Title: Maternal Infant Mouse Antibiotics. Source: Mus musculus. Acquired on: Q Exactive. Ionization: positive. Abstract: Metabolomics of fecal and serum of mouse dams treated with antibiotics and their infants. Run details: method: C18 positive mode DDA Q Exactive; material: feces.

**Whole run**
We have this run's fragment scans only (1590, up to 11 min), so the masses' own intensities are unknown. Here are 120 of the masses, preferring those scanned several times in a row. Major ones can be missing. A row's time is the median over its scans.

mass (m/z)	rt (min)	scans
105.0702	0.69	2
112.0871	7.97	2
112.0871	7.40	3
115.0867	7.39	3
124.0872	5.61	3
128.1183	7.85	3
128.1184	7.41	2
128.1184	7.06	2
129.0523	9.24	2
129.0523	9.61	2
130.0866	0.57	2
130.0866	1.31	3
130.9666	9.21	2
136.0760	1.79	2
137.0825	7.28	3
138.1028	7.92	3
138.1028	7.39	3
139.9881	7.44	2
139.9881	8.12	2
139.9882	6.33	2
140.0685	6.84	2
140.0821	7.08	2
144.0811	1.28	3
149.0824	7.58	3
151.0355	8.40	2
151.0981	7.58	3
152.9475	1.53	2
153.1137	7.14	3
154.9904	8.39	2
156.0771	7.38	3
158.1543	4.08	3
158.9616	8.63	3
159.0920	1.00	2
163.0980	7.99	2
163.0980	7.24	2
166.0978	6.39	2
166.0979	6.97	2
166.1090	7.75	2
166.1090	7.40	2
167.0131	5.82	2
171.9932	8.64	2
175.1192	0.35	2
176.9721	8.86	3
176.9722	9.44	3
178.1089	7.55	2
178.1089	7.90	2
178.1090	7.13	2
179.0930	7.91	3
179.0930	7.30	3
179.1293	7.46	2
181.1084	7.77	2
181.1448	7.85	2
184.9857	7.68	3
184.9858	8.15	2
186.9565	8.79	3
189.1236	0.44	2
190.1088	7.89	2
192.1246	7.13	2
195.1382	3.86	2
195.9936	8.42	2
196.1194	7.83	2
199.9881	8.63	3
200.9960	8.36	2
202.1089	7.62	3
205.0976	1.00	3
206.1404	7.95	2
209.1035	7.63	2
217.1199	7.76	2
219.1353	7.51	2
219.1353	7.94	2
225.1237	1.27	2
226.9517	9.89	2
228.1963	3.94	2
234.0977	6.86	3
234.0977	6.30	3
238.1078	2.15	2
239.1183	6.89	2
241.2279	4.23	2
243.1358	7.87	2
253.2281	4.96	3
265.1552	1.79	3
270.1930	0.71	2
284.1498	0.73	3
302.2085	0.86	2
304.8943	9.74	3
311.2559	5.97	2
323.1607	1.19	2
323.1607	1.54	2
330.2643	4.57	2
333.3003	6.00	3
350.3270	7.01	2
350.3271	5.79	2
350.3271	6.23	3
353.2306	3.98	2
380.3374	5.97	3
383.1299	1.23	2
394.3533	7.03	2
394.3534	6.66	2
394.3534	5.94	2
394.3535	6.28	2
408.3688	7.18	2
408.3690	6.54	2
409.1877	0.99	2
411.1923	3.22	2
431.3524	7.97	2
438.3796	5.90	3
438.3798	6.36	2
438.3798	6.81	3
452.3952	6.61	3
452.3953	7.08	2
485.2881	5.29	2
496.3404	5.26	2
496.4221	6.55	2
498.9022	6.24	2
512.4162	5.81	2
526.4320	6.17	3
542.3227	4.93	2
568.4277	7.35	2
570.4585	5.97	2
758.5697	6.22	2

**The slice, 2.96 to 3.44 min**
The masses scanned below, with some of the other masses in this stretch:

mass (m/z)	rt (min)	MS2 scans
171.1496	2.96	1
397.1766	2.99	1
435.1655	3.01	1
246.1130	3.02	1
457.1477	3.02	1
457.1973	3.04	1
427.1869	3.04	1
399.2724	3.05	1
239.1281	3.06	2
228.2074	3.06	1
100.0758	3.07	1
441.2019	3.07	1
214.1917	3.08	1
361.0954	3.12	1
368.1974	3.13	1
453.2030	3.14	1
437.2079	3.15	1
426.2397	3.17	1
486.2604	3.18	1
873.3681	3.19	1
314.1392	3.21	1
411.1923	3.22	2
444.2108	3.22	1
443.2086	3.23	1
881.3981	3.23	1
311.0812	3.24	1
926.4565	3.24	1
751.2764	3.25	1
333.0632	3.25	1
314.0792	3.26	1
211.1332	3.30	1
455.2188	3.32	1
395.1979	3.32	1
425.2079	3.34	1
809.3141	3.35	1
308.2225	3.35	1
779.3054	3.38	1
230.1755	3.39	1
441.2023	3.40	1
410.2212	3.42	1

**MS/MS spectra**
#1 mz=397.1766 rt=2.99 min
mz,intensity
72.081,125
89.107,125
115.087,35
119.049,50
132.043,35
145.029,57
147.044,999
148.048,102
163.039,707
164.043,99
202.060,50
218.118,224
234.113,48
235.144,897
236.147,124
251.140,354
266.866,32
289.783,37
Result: Likely O=C(C=Cc1ccc(O)cc1)NCCCCNC(=O)C=Cc1ccc(O)c(O)c1 (C22H24N2O5, [M+H]+). Class: Cinnamic acids and derivatives.
Annotated peaks: m/z 72.081 C4H10N+; m/z 89.107 C4H13N2+; m/z 119.049 C8H7O+ from *C=Cc1ccc(O)cc1; m/z 145.029 C9H5O2+; m/z 147.044 C9H7O2+ coumaroyl acylium; m/z 163.039 C9H7O3+ caffeoyl acylium; m/z 218.118 C13H16NO2+ from *CCCCNC(=O)C=Cc1ccc(O)cc1; m/z 234.113 C13H16NO3+ from *CCCCNC(=O)C=Cc1ccc(O)c(O)c1; m/z 235.144 C13H19N2O2+ from *NCCCCNC(=O)C=Cc1ccc(O)cc1; m/z 251.140 C13H19N2O3+ from *NCCCCNC(=O)C=Cc1ccc(O)c(O)c1
Structure candidates for C22H24N2O5 [M+H]+, most likely first: O=C(C=Cc1ccc(O)cc1)NCCCCNC(=O)C=Cc1ccc(O)c(O)c1: 75%; none of these: 25%

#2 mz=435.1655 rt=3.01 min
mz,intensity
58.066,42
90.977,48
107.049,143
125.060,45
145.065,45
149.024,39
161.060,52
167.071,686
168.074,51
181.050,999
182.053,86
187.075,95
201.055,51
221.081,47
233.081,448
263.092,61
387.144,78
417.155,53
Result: C22H27O9+; most likely C22H26O9 as [M+H]+. No structure assigned.
Annotated peaks: m/z 107.049 C7H7O+; m/z 125.060 C7H9O2+; m/z 145.065 C10H9O+; m/z 161.060 C10H9O2+; m/z 167.071 C9H11O3+; m/z 181.050 C9H9O4+; m/z 187.075 C12H11O2+; m/z 201.055 C12H9O3+; m/z 221.081 C12H13O4+; m/z 233.081 C13H13O4+; m/z 263.092 C14H15O5+; m/z 387.144 C21H23O7+ loss of CH4O2; m/z 417.155 C22H25O8+ loss of H2O
Structure candidates for C22H26O9 [M+H]+, most likely first: Ciwujiatone, COc1cc(C(=O)C2COC(c3cc(OC)c(O)c(OC)c3)C2CO)cc(OC)c1O: 45%; COc1cc(C2OCC3C2COC3(O)c2cc(OC)c(O)c(OC)c2)cc(OC)c1O (in silico): 3%; none of these: 52%

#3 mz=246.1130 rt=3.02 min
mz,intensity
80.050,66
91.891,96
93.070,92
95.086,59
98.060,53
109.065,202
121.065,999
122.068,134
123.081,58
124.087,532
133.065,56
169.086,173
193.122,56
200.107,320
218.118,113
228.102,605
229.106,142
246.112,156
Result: Composition C14H16NO3+; not identified further.
Annotated peaks: m/z 80.050 C5H6N+; m/z 93.070 C7H9+; m/z 95.086 C7H11+; m/z 98.060 C5H8NO+; m/z 109.065 C7H9O+; m/z 121.065 C8H9O+; m/z 123.081 C8H11O+; m/z 133.065 C9H9O+; m/z 169.086 C9H13O3+ loss of C5H3N; m/z 200.107 C13H14NO+ loss of CH2O2; m/z 218.118 C13H16NO2+ loss of CO; m/z 228.102 C14H14NO2+ loss of H2O; m/z 246.112 precursor

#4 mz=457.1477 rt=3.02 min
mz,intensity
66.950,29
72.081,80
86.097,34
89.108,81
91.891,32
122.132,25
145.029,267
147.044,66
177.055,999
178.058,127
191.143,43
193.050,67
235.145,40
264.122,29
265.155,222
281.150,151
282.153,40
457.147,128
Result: Elutes with scan 2, and together they fit one molecule, C22H26O9, as [M+H]+ there and [M+Na]+ here. That would make the ion C22H26NaO9+.
Annotated peaks: m/z 145.029 C9H5O2+; m/z 147.044 C9H7O2+; m/z 177.055 C10H9O3+; m/z 191.143 C13H19O+; m/z 193.050 C10H9O4+; m/z 457.147 precursor

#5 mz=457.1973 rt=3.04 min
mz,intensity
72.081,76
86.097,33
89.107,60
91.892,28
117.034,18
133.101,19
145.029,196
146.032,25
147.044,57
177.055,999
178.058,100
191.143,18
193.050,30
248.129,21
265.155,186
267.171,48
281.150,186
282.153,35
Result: C24H29N2O7+; most likely C24H28N2O7 as [M+H]+. No structure assigned. Class: Cinnamic acids and derivatives.
Annotated peaks: m/z 72.081 C4H10N+; m/z 89.107 C4H13N2+; m/z 145.029 C9H5O2+; m/z 147.044 C9H7O2+; m/z 177.055 C10H9O3+; m/z 265.155 C14H21N2O3+; m/z 267.171 C14H23N2O3+; m/z 281.150 C14H21N2O4+

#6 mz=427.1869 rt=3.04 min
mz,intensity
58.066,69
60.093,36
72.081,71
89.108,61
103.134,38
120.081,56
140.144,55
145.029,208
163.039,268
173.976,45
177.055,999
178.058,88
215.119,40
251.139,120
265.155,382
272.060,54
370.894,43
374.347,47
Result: C23H27N2O6+; most likely C23H26N2O6 as [M+H]+. No structure assigned. Class: Phenols.
Annotated peaks: m/z 58.066 C3H8N+; m/z 72.081 C4H10N+; m/z 89.108 C4H13N2+; m/z 120.081 C8H10N+; m/z 140.144 C9H18N+; m/z 145.029 C9H5O2+; m/z 163.039 C9H7O3+; m/z 177.055 C10H9O3+; m/z 251.139 C13H19N2O3+; m/z 265.155 C14H21N2O3+
Structure candidates for C23H26N2O6 [M+H]+, most likely first: COc1cc(C=CC(=O)NCCCCNC(=O)C=Cc2ccc(O)c(O)c2)ccc1O (in silico): 20%; none of these: 80%

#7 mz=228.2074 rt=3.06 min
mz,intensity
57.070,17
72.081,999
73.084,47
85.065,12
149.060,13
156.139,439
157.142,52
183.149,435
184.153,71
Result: Composition C12H26N3O+; not identified further.
Annotated peaks: m/z 72.081 C4H10N+; m/z 156.139 C9H18NO+ loss of C3H8N2; m/z 183.149 C10H19N2O+ loss of C2H7N

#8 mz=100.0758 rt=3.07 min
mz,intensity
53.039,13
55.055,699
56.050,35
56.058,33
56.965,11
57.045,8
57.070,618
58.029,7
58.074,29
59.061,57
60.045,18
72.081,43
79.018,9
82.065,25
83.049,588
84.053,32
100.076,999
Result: Composition C5H10NO+; not identified further. Possibly formed in the source.
Annotated peaks: m/z 55.055 C4H7+ loss of CH3NO; m/z 56.050 C3H6N+ loss of C2H4O; m/z 57.070 C4H9+ loss of HNCO; m/z 72.081 C4H10N+ loss of CO; m/z 83.049 C5H7O+ loss of NH3; m/z 100.076 precursor

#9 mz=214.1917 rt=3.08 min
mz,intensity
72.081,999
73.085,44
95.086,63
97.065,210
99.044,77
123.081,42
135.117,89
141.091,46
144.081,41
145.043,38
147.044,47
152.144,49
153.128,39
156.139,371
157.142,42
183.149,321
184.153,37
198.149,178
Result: Formula candidates: C11H24N3O+ 0.53. Top candidate: [M+H]+ of C11H23N3O. Under C11H24N3O+: assigned ions: 183.149 C10H19N2O+, 156.139 C9H18NO+, 152.144 C10H18N+, 135.117 C10H15+, 97.065 C6H9O+, 95.086 C7H11+, 72.081 C4H10N+. Precursor loses CH5N to 183.149.

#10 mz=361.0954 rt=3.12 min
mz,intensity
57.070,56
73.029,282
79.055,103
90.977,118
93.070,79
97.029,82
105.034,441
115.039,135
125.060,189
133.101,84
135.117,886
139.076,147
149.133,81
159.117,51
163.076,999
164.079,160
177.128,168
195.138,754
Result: Formula candidates: C15H21O8S+ 0.80. Top candidate: [M+H]+ of C15H20O8S. Under C15H21O8S+: fragment formulas: 195.138 C12H19O2+, 177.128 C12H17O+, 163.076 C10H11O2+, 159.117 C12H15+, 149.133 C11H17+, 139.076 C8H11O2+, 135.117 C10H15+, 133.101 C10H13+, 125.060 C7H9O2+, 115.039 C5H7O3+, 105.034 C7H5O+, 97.029 C5H5O2+, 93.070 C7H9+, 79.055 C6H7+, 73.029 C3H5O2+, 57.070 C4H9+.

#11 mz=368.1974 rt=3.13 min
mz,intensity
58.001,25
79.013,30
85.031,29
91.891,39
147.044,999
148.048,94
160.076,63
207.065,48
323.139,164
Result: Ion formula probably C21H26N3O3+.
Annotated peaks: m/z 147.044 C9H7O2+; m/z 160.076 C10H10NO+; m/z 323.139 C19H19N2O3+ loss of C2H7N

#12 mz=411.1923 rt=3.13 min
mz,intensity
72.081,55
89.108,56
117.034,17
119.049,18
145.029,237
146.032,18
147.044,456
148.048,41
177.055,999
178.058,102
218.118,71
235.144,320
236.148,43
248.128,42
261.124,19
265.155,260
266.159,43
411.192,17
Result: Likely COc1cc(C=CC(=O)NCCCCNC(=O)C=Cc2ccc(O)cc2)ccc1O (C23H26N2O5, [M+H]+). Class: Cinnamic acids and derivatives.
Annotated peaks: m/z 72.081 C4H10N+; m/z 89.108 C4H13N2+; m/z 145.029 C9H5O2+; m/z 147.044 C9H7O2+ coumaroyl acylium; m/z 177.055 C10H9O3+ feruloyl acylium; m/z 218.118 C13H16NO2+ from *CCCCNC(=O)C=Cc1ccc(O)cc1; m/z 235.144 C13H19N2O2+ from *NCCCCNC(=O)C=Cc1ccc(O)cc1; m/z 248.128 C14H18NO3+ from *CCCCNC(=O)C=Cc1ccc(O)c(OC)c1; m/z 265.155 C14H21N2O3+; m/z 411.192 precursor
Structure candidates for C23H26N2O5 [M+H]+, most likely first: COc1cc(C=CC(=O)NCCCCNC(=O)C=Cc2ccc(O)cc2)ccc1O: 72%; Coumaroyl feruloylputrescine, COc1cc(C=CC(=O)N(CCCCN)C(=O)C=Cc2ccc(O)cc2)ccc1O: 4%; none of these: 24%

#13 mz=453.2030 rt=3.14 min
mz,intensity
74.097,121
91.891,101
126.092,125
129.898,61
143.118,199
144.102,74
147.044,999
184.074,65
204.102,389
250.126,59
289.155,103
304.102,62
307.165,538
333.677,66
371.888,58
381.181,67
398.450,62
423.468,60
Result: Ion formula probably C25H29N2O6+.
Annotated peaks: m/z 74.097 C4H12N+; m/z 126.092 C7H12NO+; m/z 143.118 C7H15N2O+; m/z 144.102 C7H14NO2+; m/z 147.044 C9H7O2+; m/z 204.102 C12H14NO2+; m/z 289.155 C16H21N2O3+; m/z 307.165 C16H23N2O4+; m/z 381.181 C22H25N2O4+ loss of C3H4O2

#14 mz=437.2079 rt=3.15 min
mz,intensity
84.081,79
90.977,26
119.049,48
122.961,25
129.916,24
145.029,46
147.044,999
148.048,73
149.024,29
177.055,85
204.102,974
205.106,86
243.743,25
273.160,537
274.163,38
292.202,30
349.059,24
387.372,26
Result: C25H29N2O5+; most likely C25H28N2O5 as [M+H]+. No structure assigned.
Annotated peaks: m/z 84.081 C5H10N+; m/z 119.049 C8H7O+; m/z 145.029 C9H5O2+; m/z 147.044 C9H7O2+; m/z 177.055 C10H9O3+; m/z 204.102 C12H14NO2+; m/z 273.160 C16H21N2O2+

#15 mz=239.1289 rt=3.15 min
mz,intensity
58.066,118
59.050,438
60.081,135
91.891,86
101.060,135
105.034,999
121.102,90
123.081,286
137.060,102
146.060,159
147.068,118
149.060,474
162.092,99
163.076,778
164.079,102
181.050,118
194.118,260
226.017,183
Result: Ion formula probably C13H19O4+.
Annotated peaks: m/z 59.050 C3H7O+; m/z 101.060 C5H9O2+; m/z 105.034 C7H5O+; m/z 121.102 C9H13+; m/z 123.081 C8H11O+; m/z 137.060 C8H9O2+; m/z 149.060 C9H9O2+ loss of C4H10O2; m/z 163.076 C10H11O2+ loss of C3H8O2; m/z 181.050 C9H9O4+ loss of C4H10

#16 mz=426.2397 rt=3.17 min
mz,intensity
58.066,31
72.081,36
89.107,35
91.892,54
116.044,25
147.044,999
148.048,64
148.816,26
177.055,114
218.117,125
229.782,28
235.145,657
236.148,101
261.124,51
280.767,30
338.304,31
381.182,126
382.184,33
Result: Formula candidates: C24H32N3O4+ 0.58. Top candidate: [M+H]+ of C24H31N3O4. Under C24H32N3O4+: assigned ions: 381.182 C22H25N2O4+, 261.124 C14H17N2O3+, 235.145 C13H19N2O2+, 218.117 C13H16NO2+, 177.055 C10H9O3+, 147.044 C9H7O2+. Precursor loses C2H7N to 381.182.

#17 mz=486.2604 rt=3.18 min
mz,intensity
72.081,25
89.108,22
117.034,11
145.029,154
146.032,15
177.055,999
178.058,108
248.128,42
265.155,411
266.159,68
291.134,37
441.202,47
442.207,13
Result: Ion formula probably C26H36N3O6+. This ion alone may not settle the call.
Annotated peaks: m/z 145.029 C9H5O2+; m/z 177.055 C10H9O3+; m/z 248.128 C14H18NO3+; m/z 265.155 C14H21N2O3+; m/z 441.202 C24H29N2O6+ loss of C2H7N

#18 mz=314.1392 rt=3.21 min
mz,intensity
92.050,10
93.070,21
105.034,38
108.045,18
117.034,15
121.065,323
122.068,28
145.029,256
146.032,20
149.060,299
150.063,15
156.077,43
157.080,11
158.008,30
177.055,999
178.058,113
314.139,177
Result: [M+H]+, C18H19NO4, c1(OC)cc(C=CC(=O)NCCc2ccc(O)cc2)ccc1O, feruloyltyramine [level 2].
Annotated peaks: m/z 93.070 C7H9+; m/z 117.034 C8H5O+; m/z 121.065 C8H9O+ from *CCc1ccc(O)cc1; m/z 145.029 C9H5O2+; m/z 177.055 C10H9O3+ feruloyl acylium; m/z 314.139 precursor

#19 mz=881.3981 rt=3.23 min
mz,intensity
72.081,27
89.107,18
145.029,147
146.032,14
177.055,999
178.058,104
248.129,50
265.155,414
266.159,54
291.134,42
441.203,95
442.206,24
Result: Composition C48H57N4O12+; not identified further. Class: Cinnamic acids and derivatives.
Annotated peaks: m/z 145.029 C9H5O2+; m/z 177.055 C10H9O3+; m/z 248.129 C14H18NO3+; m/z 265.155 C14H21N2O3+; m/z 291.134 C15H19N2O4+; m/z 441.203 C24H29N2O6+

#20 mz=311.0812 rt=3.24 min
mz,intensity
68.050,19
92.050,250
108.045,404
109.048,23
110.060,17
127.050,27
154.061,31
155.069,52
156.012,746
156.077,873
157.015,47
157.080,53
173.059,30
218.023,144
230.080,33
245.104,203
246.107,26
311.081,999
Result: C12H14N4O4S, seen as [M+H]+. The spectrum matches Sulfadimethoxine, COc1cc(NS(=O)(=O)c2ccc(N)cc2)nc(OC)n1 (MSI level 2). Ambiguous: Sulfadoxine (COc1ncnc(NS(=O)(=O)c2ccc(N)cc2)c1OC) fits too.
Annotated peaks: m/z 92.050 C6H6N+; m/z 108.045 C6H6NO+; m/z 110.060 C6H8NO+; m/z 127.050 C5H7N2O2+; m/z 154.061 C6H8N3O2+; m/z 156.012 C6H6NO2S+; m/z 156.077 C6H10N3O2+; m/z 218.023 C6H8N3O4S+ loss of C6H7N; m/z 245.104 C12H13N4O2+ loss of H2O2S; m/z 311.081 precursor

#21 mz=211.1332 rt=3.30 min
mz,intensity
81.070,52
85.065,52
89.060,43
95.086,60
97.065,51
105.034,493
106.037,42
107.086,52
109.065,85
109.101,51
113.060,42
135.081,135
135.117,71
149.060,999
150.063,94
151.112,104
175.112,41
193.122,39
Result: Composition C12H19O3+; not identified further.
Annotated peaks: m/z 81.070 C6H9+; m/z 85.065 C5H9O+; m/z 95.086 C7H11+; m/z 97.065 C6H9O+; m/z 105.034 C7H5O+; m/z 107.086 C8H11+; m/z 109.065 C7H9O+; m/z 109.101 C8H13+; m/z 113.060 C6H9O2+ loss of C6H10O; m/z 135.081 C9H11O+ loss of C3H8O2; m/z 135.117 C10H15+ loss of C2H4O3; m/z 149.060 C9H9O2+; m/z 151.112 C10H15O+ loss of C2H4O2; m/z 175.112 C12H15O+ loss of 2 H2O

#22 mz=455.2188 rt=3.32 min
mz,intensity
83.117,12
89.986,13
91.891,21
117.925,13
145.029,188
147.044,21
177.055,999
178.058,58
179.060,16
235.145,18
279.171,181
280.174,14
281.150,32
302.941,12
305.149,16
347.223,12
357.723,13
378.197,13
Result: C25H31N2O6+; most likely C25H30N2O6 as [M+H]+. No structure assigned.
Annotated peaks: m/z 145.029 C9H5O2+; m/z 177.055 C10H9O3+; m/z 279.171 C15H23N2O3+
Structure candidates for C25H30N2O6 [M+H]+, most likely first: COc1cc(C=CC(=O)NCCCCCNC(=O)C=Cc2ccc(O)c(OC)c2)ccc1O (in silico): 21%; none of these: 79%

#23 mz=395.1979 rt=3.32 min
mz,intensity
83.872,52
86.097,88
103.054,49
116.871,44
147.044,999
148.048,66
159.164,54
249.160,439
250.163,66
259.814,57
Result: C23H27N2O4+; most likely C23H26N2O4 as [M+H]+. No structure assigned.
Annotated peaks: m/z 86.097 C5H12N+; m/z 103.054 C8H7+; m/z 147.044 C9H7O2+; m/z 249.160 C14H21N2O2+
Structure candidates for C23H26N2O4 [M+H]+, most likely first: O=C(C=Cc1ccc(O)cc1)NCCCCCNC(=O)C=Cc1ccc(O)cc1 (in silico): 17%; none of these: 83%

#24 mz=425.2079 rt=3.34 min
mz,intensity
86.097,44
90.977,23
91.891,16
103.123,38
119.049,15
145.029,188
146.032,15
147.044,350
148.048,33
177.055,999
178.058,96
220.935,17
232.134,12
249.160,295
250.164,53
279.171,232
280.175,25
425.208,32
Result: C24H29N2O5+; most likely C24H28N2O5 as [M+H]+. No structure assigned. Class: Cinnamic acids and derivatives.
Annotated peaks: m/z 86.097 C5H12N+; m/z 145.029 C9H5O2+; m/z 147.044 C9H7O2+; m/z 177.055 C10H9O3+; m/z 249.160 C14H21N2O2+; m/z 279.171 C15H23N2O3+; m/z 425.208 precursor
Structure candidates for C24H28N2O5 [M+H]+, most likely first: COc1cc(C=CC(=O)NCCCCCNC(=O)C=Cc2ccc(O)cc2)ccc1O (in silico): 22%; none of these: 78%

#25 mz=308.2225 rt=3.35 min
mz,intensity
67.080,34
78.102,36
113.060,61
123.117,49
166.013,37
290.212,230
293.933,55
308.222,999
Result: Composition C18H30NO3+; not identified further.
Annotated peaks: m/z 113.060 C6H9O2+; m/z 123.117 C9H15+; m/z 290.212 C18H28NO2+ loss of H2O; m/z 308.222 precursor
Structure candidates for C18H29NO3 [M+H]+, most likely first: O=C(O)CC1(CN2CC3(CCCCC3)CC2=O)CCCCC1: 11%; none of these: 89%

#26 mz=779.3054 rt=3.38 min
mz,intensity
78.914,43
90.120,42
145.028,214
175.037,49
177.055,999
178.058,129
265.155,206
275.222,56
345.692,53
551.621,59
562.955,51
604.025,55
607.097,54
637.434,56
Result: C40H47N2O14+; most likely C40H46N2O14 as [M+H]+. No structure assigned.
Annotated peaks: m/z 145.028 C9H5O2+; m/z 177.055 C10H9O3+; m/z 265.155 C14H21N2O3+; m/z 275.222 C15H31O4+

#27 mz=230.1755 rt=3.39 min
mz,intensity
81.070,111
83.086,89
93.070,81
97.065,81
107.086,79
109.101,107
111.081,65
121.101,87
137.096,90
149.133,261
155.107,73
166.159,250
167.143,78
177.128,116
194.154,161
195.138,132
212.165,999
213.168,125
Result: C12H24NO3+; most likely C12H23NO3 as [M+H]+. No structure assigned.
Annotated peaks: m/z 81.070 C6H9+; m/z 83.086 C6H11+; m/z 93.070 C7H9+; m/z 97.065 C6H9O+; m/z 107.086 C8H11+; m/z 109.101 C8H13+; m/z 111.081 C7H11O+; m/z 121.101 C9H13+; m/z 137.096 C9H13O+; m/z 149.133 C11H17+; m/z 155.107 C9H15O2+ loss of C3H9NO; m/z 166.159 C11H20N+ loss of CH2O2 + H2O; m/z 167.143 C11H19O+ loss of CH5NO2; m/z 177.128 C12H17O+ loss of 2 H2O + NH3; m/z 194.154 C12H20NO+ loss of 2 H2O; m/z 195.138 C12H19O2+ loss of H2O + NH3; m/z 212.165 C12H22NO2+ loss of H2O
Structure candidates for C12H23NO3 [M+H]+, most likely first: 12-amino-12-oxododecanoic acid, NC(=O)CCCCCCCCCCC(=O)O (in silico): 21%; none of these: 79%

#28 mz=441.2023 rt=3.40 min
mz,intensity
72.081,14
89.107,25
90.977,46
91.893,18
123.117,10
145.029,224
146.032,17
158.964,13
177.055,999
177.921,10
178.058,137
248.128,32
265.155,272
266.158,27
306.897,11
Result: Putatively Diferuloyl putrescine (C24H28N2O6, [M+H]+): COc1cc(C=CC(=O)NCCCCNC(=O)C=Cc2ccc(O)c(OC)c2)ccc1O.
Annotated peaks: m/z 145.029 C9H5O2+; m/z 177.055 C10H9O3+ feruloyl acylium; m/z 248.128 C14H18NO3+ from *CCCCNC(=O)C=Cc1ccc(O)c(OC)c1; m/z 265.155 C14H21N2O3+ from *NCCCCNC(=O)C=Cc1ccc(O)c(OC)c1

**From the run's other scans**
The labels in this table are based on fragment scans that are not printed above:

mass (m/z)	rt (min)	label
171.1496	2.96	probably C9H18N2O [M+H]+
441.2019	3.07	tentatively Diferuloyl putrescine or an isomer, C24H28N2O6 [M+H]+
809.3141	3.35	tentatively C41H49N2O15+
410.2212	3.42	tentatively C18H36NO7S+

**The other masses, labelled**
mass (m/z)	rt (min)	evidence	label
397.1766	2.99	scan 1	likely O=C(C=Cc1ccc(O)cc1)NCCCCNC(=O)C=Cc1ccc(O)c(O)c1, C22H24N2O5 [M+H]+
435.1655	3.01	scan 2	probably C22H26O9 [M+H]+
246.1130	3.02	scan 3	C14H16NO3+
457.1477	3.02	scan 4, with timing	probably [M+Na]+ of the molecule that gives 435.1655 (C22H26O9)
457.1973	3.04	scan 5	probably C24H28N2O7 [M+H]+
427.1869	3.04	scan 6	probably C23H26N2O6 [M+H]+
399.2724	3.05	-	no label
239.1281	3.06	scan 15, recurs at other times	tentatively C13H19O4+ (perhaps background, or a peak's tail)
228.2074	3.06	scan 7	C12H26N3O+
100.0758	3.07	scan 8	C5H10NO+
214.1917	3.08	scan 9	no label
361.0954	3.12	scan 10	no label
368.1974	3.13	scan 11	tentatively C21H26N3O3+
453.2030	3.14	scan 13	tentatively C25H29N2O6+
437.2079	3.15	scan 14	probably C25H28N2O5 [M+H]+
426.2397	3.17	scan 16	no label
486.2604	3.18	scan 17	tentatively C26H36N3O6+
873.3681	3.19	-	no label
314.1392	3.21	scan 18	putatively feruloyltyramine, C18H19NO4 [M+H]+
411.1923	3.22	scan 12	likely COc1cc(C=CC(=O)NCCCCNC(=O)C=Cc2ccc(O)cc2)ccc1O, C23H26N2O5 [M+H]+
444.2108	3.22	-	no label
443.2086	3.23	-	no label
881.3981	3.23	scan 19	C48H57N4O12+
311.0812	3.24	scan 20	putatively Sulfadimethoxine or an isomer, C12H14N4O4S [M+H]+, often an added standard
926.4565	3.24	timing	probably [2M+NH4]+ of the molecule that gives 455.2188 (C25H30N2O6)
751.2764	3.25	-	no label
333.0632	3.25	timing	probably [M+Na]+ of the molecule that gives 311.0812 (putatively Sulfadimethoxine or an isomer), often an added standard
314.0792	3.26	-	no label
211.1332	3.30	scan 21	C12H19O3+
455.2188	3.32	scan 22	probably C25H30N2O6 [M+H]+
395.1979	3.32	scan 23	probably C23H26N2O4 [M+H]+
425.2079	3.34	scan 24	probably C24H28N2O5 [M+H]+
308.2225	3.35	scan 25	C18H30NO3+
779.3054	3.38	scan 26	probably C40H46N2O14 [M+H]+
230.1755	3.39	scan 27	probably C12H23NO3 [M+H]+
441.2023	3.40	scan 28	putatively Diferuloyl putrescine, C24H28N2O6 [M+H]+

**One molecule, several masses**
- At 3.01 min, 2 masses probably come from one molecule, C22H26O9: 435.1655 [M+H]+ and 457.1477 [M+Na]+.
- At 3.24 min, 2 masses probably come from one molecule, putatively Sulfadimethoxine or an isomer (C12H14N4O4S), often an added standard: 311.0812 [M+H]+ and 333.0632 [M+Na]+.
- At 3.32 min, 2 masses probably come from one molecule, C25H30N2O6: 455.2188 [M+H]+ and 926.4565 [2M+NH4]+.